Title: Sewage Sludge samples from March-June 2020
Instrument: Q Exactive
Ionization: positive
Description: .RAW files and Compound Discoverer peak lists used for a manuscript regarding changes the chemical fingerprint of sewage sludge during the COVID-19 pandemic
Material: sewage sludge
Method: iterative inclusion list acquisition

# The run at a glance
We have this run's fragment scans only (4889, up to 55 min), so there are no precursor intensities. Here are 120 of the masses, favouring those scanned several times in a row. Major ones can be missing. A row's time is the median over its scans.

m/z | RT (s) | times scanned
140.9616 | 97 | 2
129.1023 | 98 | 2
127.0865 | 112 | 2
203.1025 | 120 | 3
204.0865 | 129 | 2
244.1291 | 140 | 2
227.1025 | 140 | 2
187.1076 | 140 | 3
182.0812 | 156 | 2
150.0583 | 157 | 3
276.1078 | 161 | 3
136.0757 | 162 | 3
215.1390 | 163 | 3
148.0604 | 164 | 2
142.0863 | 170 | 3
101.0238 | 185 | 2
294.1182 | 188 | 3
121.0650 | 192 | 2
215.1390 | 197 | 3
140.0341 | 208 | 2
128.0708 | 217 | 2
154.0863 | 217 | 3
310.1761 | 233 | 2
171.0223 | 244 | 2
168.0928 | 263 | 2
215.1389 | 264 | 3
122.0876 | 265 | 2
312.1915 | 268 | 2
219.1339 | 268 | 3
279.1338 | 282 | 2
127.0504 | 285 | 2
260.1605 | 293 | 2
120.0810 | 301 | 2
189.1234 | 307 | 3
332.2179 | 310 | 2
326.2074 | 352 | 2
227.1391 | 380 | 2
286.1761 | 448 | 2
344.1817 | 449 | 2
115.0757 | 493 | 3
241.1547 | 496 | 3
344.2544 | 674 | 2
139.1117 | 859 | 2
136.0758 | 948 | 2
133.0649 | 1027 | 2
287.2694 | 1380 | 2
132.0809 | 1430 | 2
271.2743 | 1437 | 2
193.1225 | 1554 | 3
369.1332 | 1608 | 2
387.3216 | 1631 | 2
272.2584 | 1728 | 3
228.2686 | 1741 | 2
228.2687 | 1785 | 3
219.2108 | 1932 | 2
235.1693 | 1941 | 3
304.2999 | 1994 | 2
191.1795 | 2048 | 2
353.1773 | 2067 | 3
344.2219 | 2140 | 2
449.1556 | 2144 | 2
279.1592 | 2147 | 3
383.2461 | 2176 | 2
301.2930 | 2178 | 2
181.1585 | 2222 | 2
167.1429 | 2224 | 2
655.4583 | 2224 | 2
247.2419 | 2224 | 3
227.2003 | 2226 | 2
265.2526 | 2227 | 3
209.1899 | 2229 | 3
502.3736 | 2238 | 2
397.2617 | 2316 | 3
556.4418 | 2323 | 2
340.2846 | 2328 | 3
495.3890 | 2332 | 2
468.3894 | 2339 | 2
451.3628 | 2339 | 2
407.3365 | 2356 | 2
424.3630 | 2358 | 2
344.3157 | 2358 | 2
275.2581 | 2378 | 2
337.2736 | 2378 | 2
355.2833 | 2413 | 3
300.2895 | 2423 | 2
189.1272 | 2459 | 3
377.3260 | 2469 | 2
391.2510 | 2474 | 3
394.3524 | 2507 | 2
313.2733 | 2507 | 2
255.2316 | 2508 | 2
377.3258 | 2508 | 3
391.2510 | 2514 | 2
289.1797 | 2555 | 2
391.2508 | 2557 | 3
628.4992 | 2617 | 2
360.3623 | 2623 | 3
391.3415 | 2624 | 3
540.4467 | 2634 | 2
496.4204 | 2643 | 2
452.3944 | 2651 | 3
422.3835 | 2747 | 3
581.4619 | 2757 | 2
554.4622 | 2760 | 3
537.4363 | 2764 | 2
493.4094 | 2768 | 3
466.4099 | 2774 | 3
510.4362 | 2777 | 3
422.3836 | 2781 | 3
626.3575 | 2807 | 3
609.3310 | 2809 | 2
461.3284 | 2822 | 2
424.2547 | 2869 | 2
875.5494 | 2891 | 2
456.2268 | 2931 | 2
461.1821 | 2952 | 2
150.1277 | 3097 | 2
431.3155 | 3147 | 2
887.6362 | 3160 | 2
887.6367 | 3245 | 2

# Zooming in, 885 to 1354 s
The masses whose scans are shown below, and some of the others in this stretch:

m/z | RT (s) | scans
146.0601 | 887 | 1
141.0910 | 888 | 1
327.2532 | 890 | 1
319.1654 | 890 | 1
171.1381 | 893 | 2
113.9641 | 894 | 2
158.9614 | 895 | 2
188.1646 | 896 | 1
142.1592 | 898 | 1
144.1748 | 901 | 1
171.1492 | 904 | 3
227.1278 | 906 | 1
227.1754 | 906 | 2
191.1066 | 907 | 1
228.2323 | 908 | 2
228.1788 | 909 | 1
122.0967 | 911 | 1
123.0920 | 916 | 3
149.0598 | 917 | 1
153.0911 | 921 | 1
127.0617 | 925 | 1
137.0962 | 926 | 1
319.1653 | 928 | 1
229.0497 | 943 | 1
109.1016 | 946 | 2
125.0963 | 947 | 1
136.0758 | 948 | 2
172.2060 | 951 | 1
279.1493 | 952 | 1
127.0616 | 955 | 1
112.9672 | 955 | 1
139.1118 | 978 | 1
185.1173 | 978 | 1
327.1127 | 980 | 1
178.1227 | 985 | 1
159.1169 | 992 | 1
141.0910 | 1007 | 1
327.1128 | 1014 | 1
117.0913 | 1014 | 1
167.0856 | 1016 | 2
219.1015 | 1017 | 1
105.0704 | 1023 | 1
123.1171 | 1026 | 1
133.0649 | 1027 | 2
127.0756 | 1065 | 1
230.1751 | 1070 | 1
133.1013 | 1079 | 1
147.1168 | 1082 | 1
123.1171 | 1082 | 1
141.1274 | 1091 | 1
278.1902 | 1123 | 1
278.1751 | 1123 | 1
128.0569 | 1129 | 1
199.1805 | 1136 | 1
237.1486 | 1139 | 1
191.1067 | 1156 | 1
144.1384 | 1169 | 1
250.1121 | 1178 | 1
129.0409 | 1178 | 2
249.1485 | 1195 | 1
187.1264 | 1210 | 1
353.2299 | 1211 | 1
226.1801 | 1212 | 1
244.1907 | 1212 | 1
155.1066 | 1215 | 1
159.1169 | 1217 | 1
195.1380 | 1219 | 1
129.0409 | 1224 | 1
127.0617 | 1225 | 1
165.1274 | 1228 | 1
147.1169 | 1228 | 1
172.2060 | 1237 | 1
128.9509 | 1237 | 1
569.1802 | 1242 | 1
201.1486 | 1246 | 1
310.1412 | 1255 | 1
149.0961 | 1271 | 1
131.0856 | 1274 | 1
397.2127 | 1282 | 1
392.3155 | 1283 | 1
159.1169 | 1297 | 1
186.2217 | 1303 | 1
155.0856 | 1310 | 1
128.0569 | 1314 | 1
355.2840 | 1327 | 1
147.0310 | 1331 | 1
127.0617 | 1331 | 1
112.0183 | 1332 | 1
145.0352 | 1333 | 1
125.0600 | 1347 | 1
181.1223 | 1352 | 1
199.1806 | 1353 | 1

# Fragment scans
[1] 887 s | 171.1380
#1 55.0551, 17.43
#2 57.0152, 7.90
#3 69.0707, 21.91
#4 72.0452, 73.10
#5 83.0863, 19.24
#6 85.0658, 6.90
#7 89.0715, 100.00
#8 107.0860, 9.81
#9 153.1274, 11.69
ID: Ion C10H19O2+, likely [M+H]+ of C10H18O2; structure open.

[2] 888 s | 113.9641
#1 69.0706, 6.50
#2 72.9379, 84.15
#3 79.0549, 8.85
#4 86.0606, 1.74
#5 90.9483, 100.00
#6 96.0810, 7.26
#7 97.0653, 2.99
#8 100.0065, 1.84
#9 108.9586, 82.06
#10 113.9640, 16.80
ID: Reads as iron adduct ion (FeC2H4NO+).

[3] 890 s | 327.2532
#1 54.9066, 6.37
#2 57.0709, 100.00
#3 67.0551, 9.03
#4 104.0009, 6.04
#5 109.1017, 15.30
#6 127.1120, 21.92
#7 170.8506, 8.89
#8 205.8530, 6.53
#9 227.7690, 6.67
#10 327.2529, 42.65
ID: Tentative composition C19H35O4+.
Peak formulas, by exact mass:
- 57.0709: C4H9+
- 67.0551: C5H7+
- 109.1017: C8H13+
- 127.1120: C8H15O+
- 327.2529: C19H35O4+ (precursor)

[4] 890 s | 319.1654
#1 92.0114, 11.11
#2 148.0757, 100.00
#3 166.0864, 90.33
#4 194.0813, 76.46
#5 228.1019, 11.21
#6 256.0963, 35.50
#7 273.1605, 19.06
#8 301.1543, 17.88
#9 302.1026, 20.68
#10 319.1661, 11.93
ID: Ion C17H23N2O4+, likely [M+H]+ of C17H22N2O4; structure open.
Peak formulas, by exact mass:
- 148.0757: C9H10NO+
- 166.0864: C9H12NO2+
- 194.0813: C10H12NO3+
- 228.1019: C14H14NO2+ (loss of C3H9NO2)
- 273.1605: C16H21N2O2+ (loss of CH2O2)
- 319.1661: C17H23N2O4+ (precursor)

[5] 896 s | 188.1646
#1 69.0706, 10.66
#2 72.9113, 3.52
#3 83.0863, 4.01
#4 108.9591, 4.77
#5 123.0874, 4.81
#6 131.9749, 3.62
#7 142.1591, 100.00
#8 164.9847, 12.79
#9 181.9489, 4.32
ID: Tentatively 2-Aminodecanoic acid, CCCCCCCCC(N)C(=O)O (C10H21NO2, [M+H]+). Likely class: Carboxylic acids and derivatives.
Peak formulas, by exact mass:
- 69.0706: C5H9+
- 83.0863: C6H11+
- 142.1591: C9H20N+ (loss of CH2O2)
Chance of each structure for C10H21NO2 [M+H]+:
- 2-Aminodecanoic acid, CCCCCCCCC(N)C(=O)O, p=0.66
- 2-amino-8-methylnonanoic acid, CC(C)CCCCCC(N)C(=O)O, p=0.03
- none of these, p=0.31

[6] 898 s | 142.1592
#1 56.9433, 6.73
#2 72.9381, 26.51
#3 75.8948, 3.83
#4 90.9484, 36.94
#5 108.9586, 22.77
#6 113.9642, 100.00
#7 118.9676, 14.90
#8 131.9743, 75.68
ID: Tentative composition C9H20N+. May be an in-source fragment. Some main peaks are unassigned, so the spectrum may be mixed.

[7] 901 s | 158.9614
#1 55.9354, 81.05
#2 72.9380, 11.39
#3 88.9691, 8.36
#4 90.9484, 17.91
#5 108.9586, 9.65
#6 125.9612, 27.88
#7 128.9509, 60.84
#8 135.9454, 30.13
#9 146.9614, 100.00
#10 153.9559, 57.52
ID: Likely salt cluster ion.

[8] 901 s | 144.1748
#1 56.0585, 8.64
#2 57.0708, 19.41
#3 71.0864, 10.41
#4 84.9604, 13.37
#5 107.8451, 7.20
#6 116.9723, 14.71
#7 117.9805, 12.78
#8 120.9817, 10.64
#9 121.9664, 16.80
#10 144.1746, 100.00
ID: The ion is C9H22N+.

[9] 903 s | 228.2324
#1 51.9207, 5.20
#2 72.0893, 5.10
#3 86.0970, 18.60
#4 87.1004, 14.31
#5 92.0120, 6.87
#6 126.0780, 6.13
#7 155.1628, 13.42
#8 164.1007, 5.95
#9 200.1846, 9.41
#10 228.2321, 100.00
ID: Tentative composition C14H30NO+. This scan alone may not settle the call.

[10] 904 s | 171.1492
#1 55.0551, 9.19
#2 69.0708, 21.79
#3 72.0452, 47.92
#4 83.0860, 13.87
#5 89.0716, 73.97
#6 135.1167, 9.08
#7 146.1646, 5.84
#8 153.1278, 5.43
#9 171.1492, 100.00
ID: Tentatively 3-Cyclohexyl-1,1-dimethylurea, CN(C)C(=O)NC1CCCCC1 (C9H18N2O, [M+H]+).
Peak formulas, by exact mass:
- 55.0551: C4H7+
- 69.0708: C5H9+
- 72.0452: C3H6NO+ (loss of C6H13N)
- 83.0860: C6H11+ (loss of C3H8N2O)
- 89.0716: C3H9N2O+ (loss of C6H10)
- 171.1492: C9H19N2O+ (precursor)
Chance of each structure for C9H18N2O [M+H]+:
- 3-Cyclohexyl-1,1-dimethylurea, CN(C)C(=O)NC1CCCCC1, p=0.61
- none of these, p=0.39

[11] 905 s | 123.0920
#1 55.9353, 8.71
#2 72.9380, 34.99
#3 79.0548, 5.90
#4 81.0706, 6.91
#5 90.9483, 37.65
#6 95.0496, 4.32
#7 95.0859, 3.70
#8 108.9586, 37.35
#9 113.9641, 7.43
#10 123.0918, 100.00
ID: Tentative composition C7H11N2+. The call may need more than this one scan. Some main peaks are unassigned, so the spectrum may be mixed.

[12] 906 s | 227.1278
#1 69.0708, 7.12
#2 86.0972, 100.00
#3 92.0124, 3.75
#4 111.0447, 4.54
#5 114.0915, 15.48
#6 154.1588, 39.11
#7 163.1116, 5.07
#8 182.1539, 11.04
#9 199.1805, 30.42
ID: Small ions: 86.0972 C5H12N+. Commonly read as 86.0972 (leucine or isoleucine immonium), though other structures fit. No formula scored well. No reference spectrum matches.

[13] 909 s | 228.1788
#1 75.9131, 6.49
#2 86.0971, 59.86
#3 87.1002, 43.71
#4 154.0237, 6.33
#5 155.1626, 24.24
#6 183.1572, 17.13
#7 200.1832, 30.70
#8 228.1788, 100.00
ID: The ion is C12H23N2O2+. The selected precursor is its M+1 isotope peak.

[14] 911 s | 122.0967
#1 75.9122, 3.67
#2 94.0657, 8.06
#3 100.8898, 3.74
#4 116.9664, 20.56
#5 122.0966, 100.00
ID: Tentative composition C8H12N+. This scan alone may not settle the call.

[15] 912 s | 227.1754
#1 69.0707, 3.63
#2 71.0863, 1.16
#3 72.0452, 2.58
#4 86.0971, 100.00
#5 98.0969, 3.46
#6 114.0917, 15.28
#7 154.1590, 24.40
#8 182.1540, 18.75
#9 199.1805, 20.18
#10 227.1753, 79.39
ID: Tentatively Cyclo(L-leucyl-leucyl), CC(C)CC1NC(=O)C(CC(C)C)NC1=O or a related isomer (C12H22N2O2, [M+H]+). Likely class: Carboxylic acids and derivatives.
Peak formulas, by exact mass:
- 86.0971: C5H12N+
- 114.0917: C6H12NO+
- 154.1590: C10H20N+ (loss of C2H3NO2)
- 182.1540: C11H20NO+ (loss of CH3NO)
- 199.1805: C11H23N2O+ (loss of CO)
- 227.1753: C12H23N2O2+ (precursor)

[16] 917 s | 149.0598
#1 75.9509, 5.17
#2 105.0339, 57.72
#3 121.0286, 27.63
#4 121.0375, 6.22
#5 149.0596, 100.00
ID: Ion C9H9O2+, likely [M+H]+ of C9H8O2; structure open.
Peak formulas, by exact mass:
- 105.0339: C7H5O+ (loss of C2H4O)
- 121.0286: C7H5O2+ (loss of C2H4)
- 149.0596: C9H9O2+ (precursor)

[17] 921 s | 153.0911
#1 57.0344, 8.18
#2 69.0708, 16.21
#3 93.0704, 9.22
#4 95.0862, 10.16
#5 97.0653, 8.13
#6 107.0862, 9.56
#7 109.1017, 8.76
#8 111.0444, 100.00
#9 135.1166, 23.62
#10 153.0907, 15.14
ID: The ion is C9H13O2+.
Peak formulas, by exact mass:
- 57.0344: C3H5O+ (loss of C6H8O)
- 69.0708: C5H9+ (loss of C4H4O2)
- 93.0704: C7H9+ (loss of C2H4O2)
- 95.0862: C7H11+ (loss of C2H2O2)
- 97.0653: C6H9O+ (loss of C3H4O)
- 107.0862: C8H11+ (loss of CH2O2)
- 109.1017: C8H13+ (loss of CO2)
- 111.0444: C6H7O2+ (loss of C3H6)
- 153.0907: C9H13O2+ (precursor)
Chance of each structure:
- 2-Isopropyl-1,4-benzenediol, CC(C)c1cc(O)ccc1O as [M+H]+, p=0.07
- 4-hydroxybut-2-enyl 3-methylbut-2-enoate, CC(C)=CC(=O)OCC=CCO as [M+H-H2O]+, p=0.03
- none of these, p=0.90

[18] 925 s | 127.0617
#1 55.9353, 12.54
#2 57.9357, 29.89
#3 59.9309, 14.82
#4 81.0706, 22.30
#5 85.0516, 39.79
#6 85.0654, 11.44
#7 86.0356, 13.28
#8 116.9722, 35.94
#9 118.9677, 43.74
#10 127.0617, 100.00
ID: Tentative composition C4H7N4O+.

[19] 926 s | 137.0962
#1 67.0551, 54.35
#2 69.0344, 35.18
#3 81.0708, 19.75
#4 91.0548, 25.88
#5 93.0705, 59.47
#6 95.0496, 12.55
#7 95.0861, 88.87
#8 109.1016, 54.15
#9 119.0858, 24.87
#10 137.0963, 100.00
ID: The ion is C9H13O+.
Peak formulas, by exact mass:
- 67.0551: C5H7+ (loss of C4H6O)
- 69.0344: C4H5O+ (loss of C5H8)
- 81.0708: C6H9+ (loss of C3H4O)
- 91.0548: C7H7+ (loss of C2H6O)
- 93.0705: C7H9+ (loss of C2H4O)
- 95.0496: C6H7O+ (loss of C3H6)
- 95.0861: C7H11+ (loss of C2H2O)
- 109.1016: C8H13+ (loss of CO)
- 119.0858: C9H11+ (loss of H2O)
- 137.0963: C9H13O+ (precursor)

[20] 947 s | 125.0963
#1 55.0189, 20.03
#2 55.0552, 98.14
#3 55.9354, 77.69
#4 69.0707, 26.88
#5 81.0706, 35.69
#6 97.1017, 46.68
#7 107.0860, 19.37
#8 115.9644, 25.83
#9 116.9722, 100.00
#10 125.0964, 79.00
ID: The ion is C8H13O+.
Peak formulas, by exact mass:
- 55.0189: C3H3O+ (loss of C5H10)
- 55.0552: C4H7+ (loss of C4H6O)
- 69.0707: C5H9+ (loss of C3H4O)
- 81.0706: C6H9+ (loss of C2H4O)
- 97.1017: C7H13+ (loss of CO)
- 107.0860: C8H11+ (loss of H2O)
- 125.0964: C8H13O+ (precursor)

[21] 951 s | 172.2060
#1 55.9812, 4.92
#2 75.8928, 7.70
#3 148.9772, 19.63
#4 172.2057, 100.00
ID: The ion is C11H26N+.

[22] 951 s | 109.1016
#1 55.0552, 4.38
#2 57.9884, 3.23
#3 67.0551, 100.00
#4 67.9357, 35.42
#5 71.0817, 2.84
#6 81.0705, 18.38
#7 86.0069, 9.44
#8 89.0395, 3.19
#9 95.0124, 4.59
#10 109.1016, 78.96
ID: Losses from the precursor: C2H4 to 81.0705, C3H6 to 67.0551. Small ions: 81.0705 C6H9+. No formula scored well. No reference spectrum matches.

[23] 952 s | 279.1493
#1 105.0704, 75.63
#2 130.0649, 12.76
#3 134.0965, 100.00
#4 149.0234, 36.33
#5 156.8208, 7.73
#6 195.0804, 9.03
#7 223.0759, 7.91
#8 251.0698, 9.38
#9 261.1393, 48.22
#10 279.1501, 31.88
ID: Tentatively 1-(1H-indol-3-yl)-2-(2-phenylethylamino)ethanone, O=C(CNCCc1ccccc1)c1c[nH]c2ccccc12 or a related isomer (C18H18N2O, [M+H]+). Likely class: Indoles and derivatives.
Peak formulas, by exact mass:
- 105.0704: C8H9+
- 130.0649: C9H8N+
- 134.0965: C9H12N+
- 195.0804: C14H11O+ (loss of C4H8N2)
- 261.1393: C18H17N2+ (loss of H2O)
- 279.1501: C18H19N2O+ (precursor)
Chance of each structure for C18H18N2O [M+H]+:
- 1-(1H-indol-3-yl)-2-(2-phenylethylamino)ethanone, O=C(CNCCc1ccccc1)c1c[nH]c2ccccc12, p=0.42
- none of these, p=0.58

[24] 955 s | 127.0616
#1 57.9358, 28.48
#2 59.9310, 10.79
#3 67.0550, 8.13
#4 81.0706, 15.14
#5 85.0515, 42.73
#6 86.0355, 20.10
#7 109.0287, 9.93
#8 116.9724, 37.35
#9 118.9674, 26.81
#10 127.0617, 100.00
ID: Tentative composition C4H7N4O+.

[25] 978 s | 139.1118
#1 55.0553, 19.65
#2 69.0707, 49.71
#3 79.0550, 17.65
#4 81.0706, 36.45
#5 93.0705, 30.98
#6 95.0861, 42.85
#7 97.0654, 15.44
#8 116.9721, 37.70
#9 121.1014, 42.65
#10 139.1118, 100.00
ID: The ion is C9H15O+.
Peak formulas, by exact mass:
- 55.0553: C4H7+ (loss of C5H8O)
- 69.0707: C5H9+ (loss of C4H6O)
- 79.0550: C6H7+ (loss of C3H8O)
- 81.0706: C6H9+ (loss of C3H6O)
- 93.0705: C7H9+ (loss of C2H6O)
- 95.0861: C7H11+ (loss of C2H4O)
- 97.0654: C6H9O+ (loss of C3H6)
- 121.1014: C9H13+ (loss of H2O)
- 139.1118: C9H15O+ (precursor)

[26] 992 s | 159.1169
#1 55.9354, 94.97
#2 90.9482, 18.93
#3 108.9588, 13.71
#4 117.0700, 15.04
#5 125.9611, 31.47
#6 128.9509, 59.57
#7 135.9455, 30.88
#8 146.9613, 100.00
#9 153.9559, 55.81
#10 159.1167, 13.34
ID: Likely inorganic or metal-containing ion.

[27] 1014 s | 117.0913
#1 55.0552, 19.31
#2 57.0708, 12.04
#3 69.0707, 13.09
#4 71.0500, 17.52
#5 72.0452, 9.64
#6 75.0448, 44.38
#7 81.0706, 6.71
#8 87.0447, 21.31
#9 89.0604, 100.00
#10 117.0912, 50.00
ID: Ion C6H13O2+, likely [M+H]+ of C6H12O2; structure open.
Peak formulas, by exact mass:
- 55.0552: C4H7+ (loss of C2H6O2)
- 57.0708: C4H9+ (loss of C2H4O2)
- 69.0707: C5H9+ (loss of CH4O2)
- 71.0500: C4H7O+ (loss of C2H6O)
- 75.0448: C3H7O2+ (loss of C3H6)
- 81.0706: C6H9+ (loss of 2 H2O)
- 87.0447: C4H7O2+ (loss of C2H6)
- 89.0604: C4H9O2+ (loss of C2H4)
- 117.0912: C6H13O2+ (precursor)
Chance of each structure for C6H12O2 [M+H]+:
- hexanoate, CCCCCC(=O)O, p=0.36
- 4-Methylvaleric acid, CC(C)CCC(=O)O, p=0.10
- 2-Methylvaleric Acid, CCCC(C)C(=O)O, p=0.05
- CCC(C)CC(=O)O, p=0.04
- none of these, p=0.45

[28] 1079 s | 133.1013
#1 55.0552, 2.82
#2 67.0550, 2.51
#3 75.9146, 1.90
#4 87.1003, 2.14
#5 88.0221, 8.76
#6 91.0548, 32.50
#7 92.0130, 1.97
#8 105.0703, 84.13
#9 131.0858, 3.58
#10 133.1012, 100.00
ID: The ion is C10H13+.
Peak formulas, by exact mass:
- 91.0548: C7H7+ (loss of C3H6)
- 105.0703: C8H9+ (loss of C2H4)
- 133.1012: C10H13+ (precursor)

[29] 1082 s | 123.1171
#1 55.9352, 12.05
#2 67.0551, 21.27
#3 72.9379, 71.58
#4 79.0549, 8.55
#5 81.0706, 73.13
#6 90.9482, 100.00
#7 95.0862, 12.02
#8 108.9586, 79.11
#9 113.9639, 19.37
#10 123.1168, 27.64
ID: Tentative composition C9H15+. Another ion of the same compound would help confirm this.

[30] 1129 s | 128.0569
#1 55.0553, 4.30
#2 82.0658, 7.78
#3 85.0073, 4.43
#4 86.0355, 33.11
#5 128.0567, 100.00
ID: Tentatively Ammeline, Nc1nc(N)nc(O)n1 or a related isomer (C3H5N5O, [M+H]+).
Chance of each structure for C3H5N5O [M+H]+:
- Ammeline, Nc1nc(N)nc(O)n1, p=0.45
- none of these, p=0.55

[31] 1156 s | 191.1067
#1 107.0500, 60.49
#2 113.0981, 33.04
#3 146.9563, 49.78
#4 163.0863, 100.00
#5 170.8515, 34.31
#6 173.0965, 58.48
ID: The ion is C12H15O2+.

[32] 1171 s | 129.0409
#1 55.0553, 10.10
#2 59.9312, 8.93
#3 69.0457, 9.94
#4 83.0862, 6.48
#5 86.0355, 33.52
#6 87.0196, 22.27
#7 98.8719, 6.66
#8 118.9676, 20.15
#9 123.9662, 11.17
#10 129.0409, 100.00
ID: Tentatively Terbuthylazine-TP MT24 (LM1), Nc1nc(O)nc(O)n1 or a related isomer (C3H4N4O2, [M+H]+).

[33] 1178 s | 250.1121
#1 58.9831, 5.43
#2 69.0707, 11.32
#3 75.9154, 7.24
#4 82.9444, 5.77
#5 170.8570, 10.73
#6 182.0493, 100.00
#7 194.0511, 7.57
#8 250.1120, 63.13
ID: Tentatively N-(3-methylbut-2-enyl)-2-methylsulfanyl-7H-purin-6-amine, CSc1nc(NCC=C(C)C)c2[nH]cnc2n1 (C11H15N5S, [M+H]+).
Peak formulas, by exact mass:
- 69.0707: C5H9+
- 182.0493: C6H8N5S+ (loss of C5H8)
- 194.0511: C7H8N5S+ (loss of C4H8)
- 250.1120: C11H16N5S+ (precursor)
Chance of each structure for C11H15N5S [M+H]+:
- N-(3-methylbut-2-enyl)-2-methylsulfanyl-7H-purin-6-amine, CSc1nc(NCC=C(C)C)c2[nH]cnc2n1, p=0.60
- none of these, p=0.40

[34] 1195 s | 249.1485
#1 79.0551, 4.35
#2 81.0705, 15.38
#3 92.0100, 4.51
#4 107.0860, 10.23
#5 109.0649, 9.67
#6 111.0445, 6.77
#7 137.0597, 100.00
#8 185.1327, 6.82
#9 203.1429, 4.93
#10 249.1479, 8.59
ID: Ion C15H21O3+, likely [M+H]+ of C15H20O3; structure open.
Peak formulas, by exact mass:
- 79.0551: C6H7+
- 81.0705: C6H9+
- 107.0860: C8H11+
- 109.0649: C7H9O+
- 111.0445: C6H7O2+
- 137.0597: C8H9O2+
- 185.1327: C14H17+ (loss of CH2O2 + H2O)
- 203.1429: C14H19O+ (loss of CH2O2)
- 249.1479: C15H21O3+ (precursor)

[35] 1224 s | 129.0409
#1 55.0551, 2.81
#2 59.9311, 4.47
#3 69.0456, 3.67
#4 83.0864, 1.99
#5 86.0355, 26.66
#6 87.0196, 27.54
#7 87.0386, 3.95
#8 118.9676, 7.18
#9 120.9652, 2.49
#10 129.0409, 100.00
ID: Tentatively Terbuthylazine-TP MT24 (LM1), Nc1nc(O)nc(O)n1 or a related isomer (C3H4N4O2, [M+H]+).
Peak formulas, by exact mass:
- 87.0196: C2H3N2O2+ (loss of CH2N2)
- 129.0409: C3H5N4O2+ (precursor)
Chance of each structure for C3H4N4O2 [M+H]+:
- Terbuthylazine-TP MT24 (LM1), Nc1nc(O)nc(O)n1, p=0.36
- N=c1nc(O)ncn1O (in silico), p=0.03
- none of these, p=0.61

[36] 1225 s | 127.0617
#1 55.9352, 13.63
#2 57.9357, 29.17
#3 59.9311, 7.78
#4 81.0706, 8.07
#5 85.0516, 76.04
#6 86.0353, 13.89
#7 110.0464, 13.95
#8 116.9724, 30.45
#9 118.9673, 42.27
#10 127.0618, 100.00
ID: Tentative composition C4H7N4O+.

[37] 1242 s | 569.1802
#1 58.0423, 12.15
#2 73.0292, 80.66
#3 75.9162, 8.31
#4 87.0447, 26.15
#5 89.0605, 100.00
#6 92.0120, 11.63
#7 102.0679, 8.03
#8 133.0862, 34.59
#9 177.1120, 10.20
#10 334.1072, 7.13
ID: Small ions: 133.0862 C6H13O3+, 89.0605 C4H9O2+, 87.0447 C4H7O2+. Commonly read as 133.0862 (polyethylene glycol unit), 89.0605 (polyethylene glycol unit), though other structures fit. No formula scored well. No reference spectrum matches.

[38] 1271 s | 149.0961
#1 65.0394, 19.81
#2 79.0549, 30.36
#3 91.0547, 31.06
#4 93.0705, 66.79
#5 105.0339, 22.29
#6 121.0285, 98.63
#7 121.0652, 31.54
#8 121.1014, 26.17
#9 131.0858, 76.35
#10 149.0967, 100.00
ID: The ion is C10H13O+.
Peak formulas, by exact mass:
- 65.0394: C5H5+ (loss of C5H8O)
- 79.0549: C6H7+ (loss of C4H6O)
- 91.0547: C7H7+ (loss of C3H6O)
- 93.0705: C7H9+ (loss of C3H4O)
- 105.0339: C7H5O+ (loss of C3H8)
- 121.0652: C8H9O+ (loss of C2H4)
- 121.1014: C9H13+ (loss of CO)
- 131.0858: C10H11+ (loss of H2O)
- 149.0967: C10H13O+ (precursor)

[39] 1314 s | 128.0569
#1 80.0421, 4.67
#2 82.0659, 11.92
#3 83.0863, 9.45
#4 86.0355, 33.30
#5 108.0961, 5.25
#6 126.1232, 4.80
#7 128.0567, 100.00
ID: Small ions: 82.0659 C5H8N+. No formula scored well. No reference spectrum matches.

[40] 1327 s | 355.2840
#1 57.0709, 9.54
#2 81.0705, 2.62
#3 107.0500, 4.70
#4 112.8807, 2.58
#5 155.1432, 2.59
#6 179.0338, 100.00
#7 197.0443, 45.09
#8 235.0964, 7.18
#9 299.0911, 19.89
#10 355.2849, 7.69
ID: Tentative composition C21H39O4+. The call may need more than this one scan.

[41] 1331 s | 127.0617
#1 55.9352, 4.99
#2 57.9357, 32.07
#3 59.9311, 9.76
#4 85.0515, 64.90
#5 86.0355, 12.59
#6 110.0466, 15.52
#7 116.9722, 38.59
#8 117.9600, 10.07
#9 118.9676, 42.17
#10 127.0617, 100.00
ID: Tentative composition C4H7N4O+.

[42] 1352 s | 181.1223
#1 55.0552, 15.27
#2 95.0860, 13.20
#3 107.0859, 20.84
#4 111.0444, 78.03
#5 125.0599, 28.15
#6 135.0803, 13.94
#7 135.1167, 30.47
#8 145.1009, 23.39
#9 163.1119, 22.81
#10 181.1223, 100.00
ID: Ion C11H17O2+, likely [M+H]+ of C11H16O2; structure open.
Peak formulas, by exact mass:
- 55.0552: C4H7+
- 95.0860: C7H11+ (loss of C4H6O2)
- 107.0859: C8H11+ (loss of C3H6O2)
- 111.0444: C6H7O2+ (loss of C5H10)
- 125.0599: C7H9O2+ (loss of C4H8)
- 135.0803: C9H11O+ (loss of C2H6O)
- 135.1167: C10H15+ (loss of CH2O2)
- 145.1009: C11H13+ (loss of 2 H2O)
- 163.1119: C11H15O+ (loss of H2O)
- 181.1223: C11H17O2+ (precursor)

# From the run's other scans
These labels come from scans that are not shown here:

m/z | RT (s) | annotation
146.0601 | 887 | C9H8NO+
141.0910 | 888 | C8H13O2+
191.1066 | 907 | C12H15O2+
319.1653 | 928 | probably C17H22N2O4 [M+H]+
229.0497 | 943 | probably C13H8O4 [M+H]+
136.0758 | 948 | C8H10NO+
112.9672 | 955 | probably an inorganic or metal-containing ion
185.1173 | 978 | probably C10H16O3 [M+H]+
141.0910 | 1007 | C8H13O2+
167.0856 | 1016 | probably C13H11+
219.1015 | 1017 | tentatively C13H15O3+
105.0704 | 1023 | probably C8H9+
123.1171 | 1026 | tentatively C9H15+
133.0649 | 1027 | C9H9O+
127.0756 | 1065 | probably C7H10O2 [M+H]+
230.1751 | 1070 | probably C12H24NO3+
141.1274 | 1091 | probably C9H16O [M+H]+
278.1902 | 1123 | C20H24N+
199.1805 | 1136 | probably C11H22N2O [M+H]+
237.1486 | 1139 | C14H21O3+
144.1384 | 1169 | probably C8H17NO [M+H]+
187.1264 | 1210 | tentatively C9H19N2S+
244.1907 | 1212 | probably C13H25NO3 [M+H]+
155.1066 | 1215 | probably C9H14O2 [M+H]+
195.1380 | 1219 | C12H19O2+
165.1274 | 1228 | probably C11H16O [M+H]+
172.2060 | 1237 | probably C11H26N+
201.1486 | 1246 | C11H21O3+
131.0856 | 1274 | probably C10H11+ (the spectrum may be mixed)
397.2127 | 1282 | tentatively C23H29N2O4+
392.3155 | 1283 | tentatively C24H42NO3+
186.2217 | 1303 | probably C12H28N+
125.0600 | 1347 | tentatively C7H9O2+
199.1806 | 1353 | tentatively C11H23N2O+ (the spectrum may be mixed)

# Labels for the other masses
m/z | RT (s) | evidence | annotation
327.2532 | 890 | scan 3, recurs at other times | tentatively C19H35O4+ (perhaps background, or a peak's tail)
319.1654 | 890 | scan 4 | probably C17H22N2O4 [M+H]+
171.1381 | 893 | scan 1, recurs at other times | probably C10H18O2 [M+H]+ (perhaps background, or a peak's tail)
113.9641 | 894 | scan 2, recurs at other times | probably an iron adduct ion (perhaps background, or a peak's tail)
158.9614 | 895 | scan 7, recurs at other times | probably a salt cluster ion (perhaps background, or a peak's tail)
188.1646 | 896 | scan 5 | tentatively 2-Aminodecanoic acid, C10H21NO2 [M+H]+
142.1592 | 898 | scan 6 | tentatively C9H20N+ (the spectrum may be mixed)
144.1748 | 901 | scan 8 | probably C9H22N+
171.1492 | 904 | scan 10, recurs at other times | tentatively 3-Cyclohexyl-1,1-dimethylurea, C9H18N2O [M+H]+ (perhaps background, or a peak's tail)
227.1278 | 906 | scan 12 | unlabelled
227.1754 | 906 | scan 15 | tentatively Cyclo(L-leucyl-leucyl) or an isomer, C12H22N2O2 [M+H]+
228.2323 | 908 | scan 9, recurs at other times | tentatively C14H30NO+ (perhaps background, or a peak's tail)
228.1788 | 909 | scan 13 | perhaps an isotope peak of C12H23N2O2+
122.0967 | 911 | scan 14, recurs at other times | tentatively C8H12N+ (perhaps background, or a peak's tail)
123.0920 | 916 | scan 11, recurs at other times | tentatively C7H11N2+ (the spectrum may be mixed) (perhaps background, or a peak's tail)
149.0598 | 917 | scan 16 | probably C9H8O2 [M+H]+
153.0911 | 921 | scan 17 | C9H13O2+
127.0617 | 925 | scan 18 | tentatively C4H7N4O+
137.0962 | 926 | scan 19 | C9H13O+
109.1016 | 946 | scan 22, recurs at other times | unlabelled (perhaps background, or a peak's tail)
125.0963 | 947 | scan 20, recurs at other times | C8H13O+ (perhaps background, or a peak's tail)
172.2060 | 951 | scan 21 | probably C11H26N+
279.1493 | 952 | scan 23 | tentatively 1-(1H-indol-3-yl)-2-(2-phenylethylamino)ethanone or an isomer, C18H18N2O [M+H]+
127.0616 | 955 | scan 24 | tentatively C4H7N4O+
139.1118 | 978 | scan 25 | C9H15O+
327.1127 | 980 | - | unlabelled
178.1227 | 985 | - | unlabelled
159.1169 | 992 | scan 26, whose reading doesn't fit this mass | unlabelled
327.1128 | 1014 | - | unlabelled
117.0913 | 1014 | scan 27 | probably C6H12O2 [M+H]+
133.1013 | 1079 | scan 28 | C10H13+
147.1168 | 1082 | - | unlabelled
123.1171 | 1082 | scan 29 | tentatively C9H15+
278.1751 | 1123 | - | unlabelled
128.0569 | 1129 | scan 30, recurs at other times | tentatively Ammeline or an isomer, C3H5N5O [M+H]+ (perhaps background, or a peak's tail)
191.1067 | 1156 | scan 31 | probably C12H15O2+
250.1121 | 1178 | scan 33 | tentatively N-(3-methylbut-2-enyl)-2-methylsulfanyl-7H-purin-6-amine, C11H15N5S [M+H]+
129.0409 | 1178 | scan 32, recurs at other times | tentatively Terbuthylazine-TP MT24 (LM1) or an isomer, C3H4N4O2 [M+H]+ (perhaps background, or a peak's tail)
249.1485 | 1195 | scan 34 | probably C15H20O3 [M+H]+
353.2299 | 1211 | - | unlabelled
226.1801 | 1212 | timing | probably [M+H-H2O]+ of the molecule that gives 244.1907 (C13H25NO3)
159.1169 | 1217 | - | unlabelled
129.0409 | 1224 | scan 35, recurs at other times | tentatively Terbuthylazine-TP MT24 (LM1) or an isomer, C3H4N4O2 [M+H]+ (perhaps background, or a peak's tail)
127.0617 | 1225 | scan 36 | tentatively C4H7N4O+
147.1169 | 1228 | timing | probably [M+H-H2O]+ of the molecule that gives 165.1274 (C11H16O)
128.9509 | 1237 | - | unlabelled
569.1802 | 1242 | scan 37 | unlabelled
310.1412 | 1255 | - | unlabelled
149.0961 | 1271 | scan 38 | C10H13O+
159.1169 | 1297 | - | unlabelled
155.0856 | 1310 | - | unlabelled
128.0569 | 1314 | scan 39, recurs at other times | unlabelled (perhaps background, or a peak's tail)
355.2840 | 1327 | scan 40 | tentatively C21H39O4+
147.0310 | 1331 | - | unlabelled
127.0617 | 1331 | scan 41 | tentatively C4H7N4O+
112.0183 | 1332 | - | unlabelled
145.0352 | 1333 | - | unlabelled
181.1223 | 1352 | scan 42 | probably C11H16O2 [M+H]+

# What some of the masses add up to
- At 1212 s, 2 masses probably come from one molecule, C13H25NO3: 244.1907 [M+H]+ and 226.1801 [M+H-H2O]+.
- At 1228 s, 2 masses probably come from one molecule, C11H16O: 165.1274 [M+H]+ and 147.1169 [M+H-H2O]+.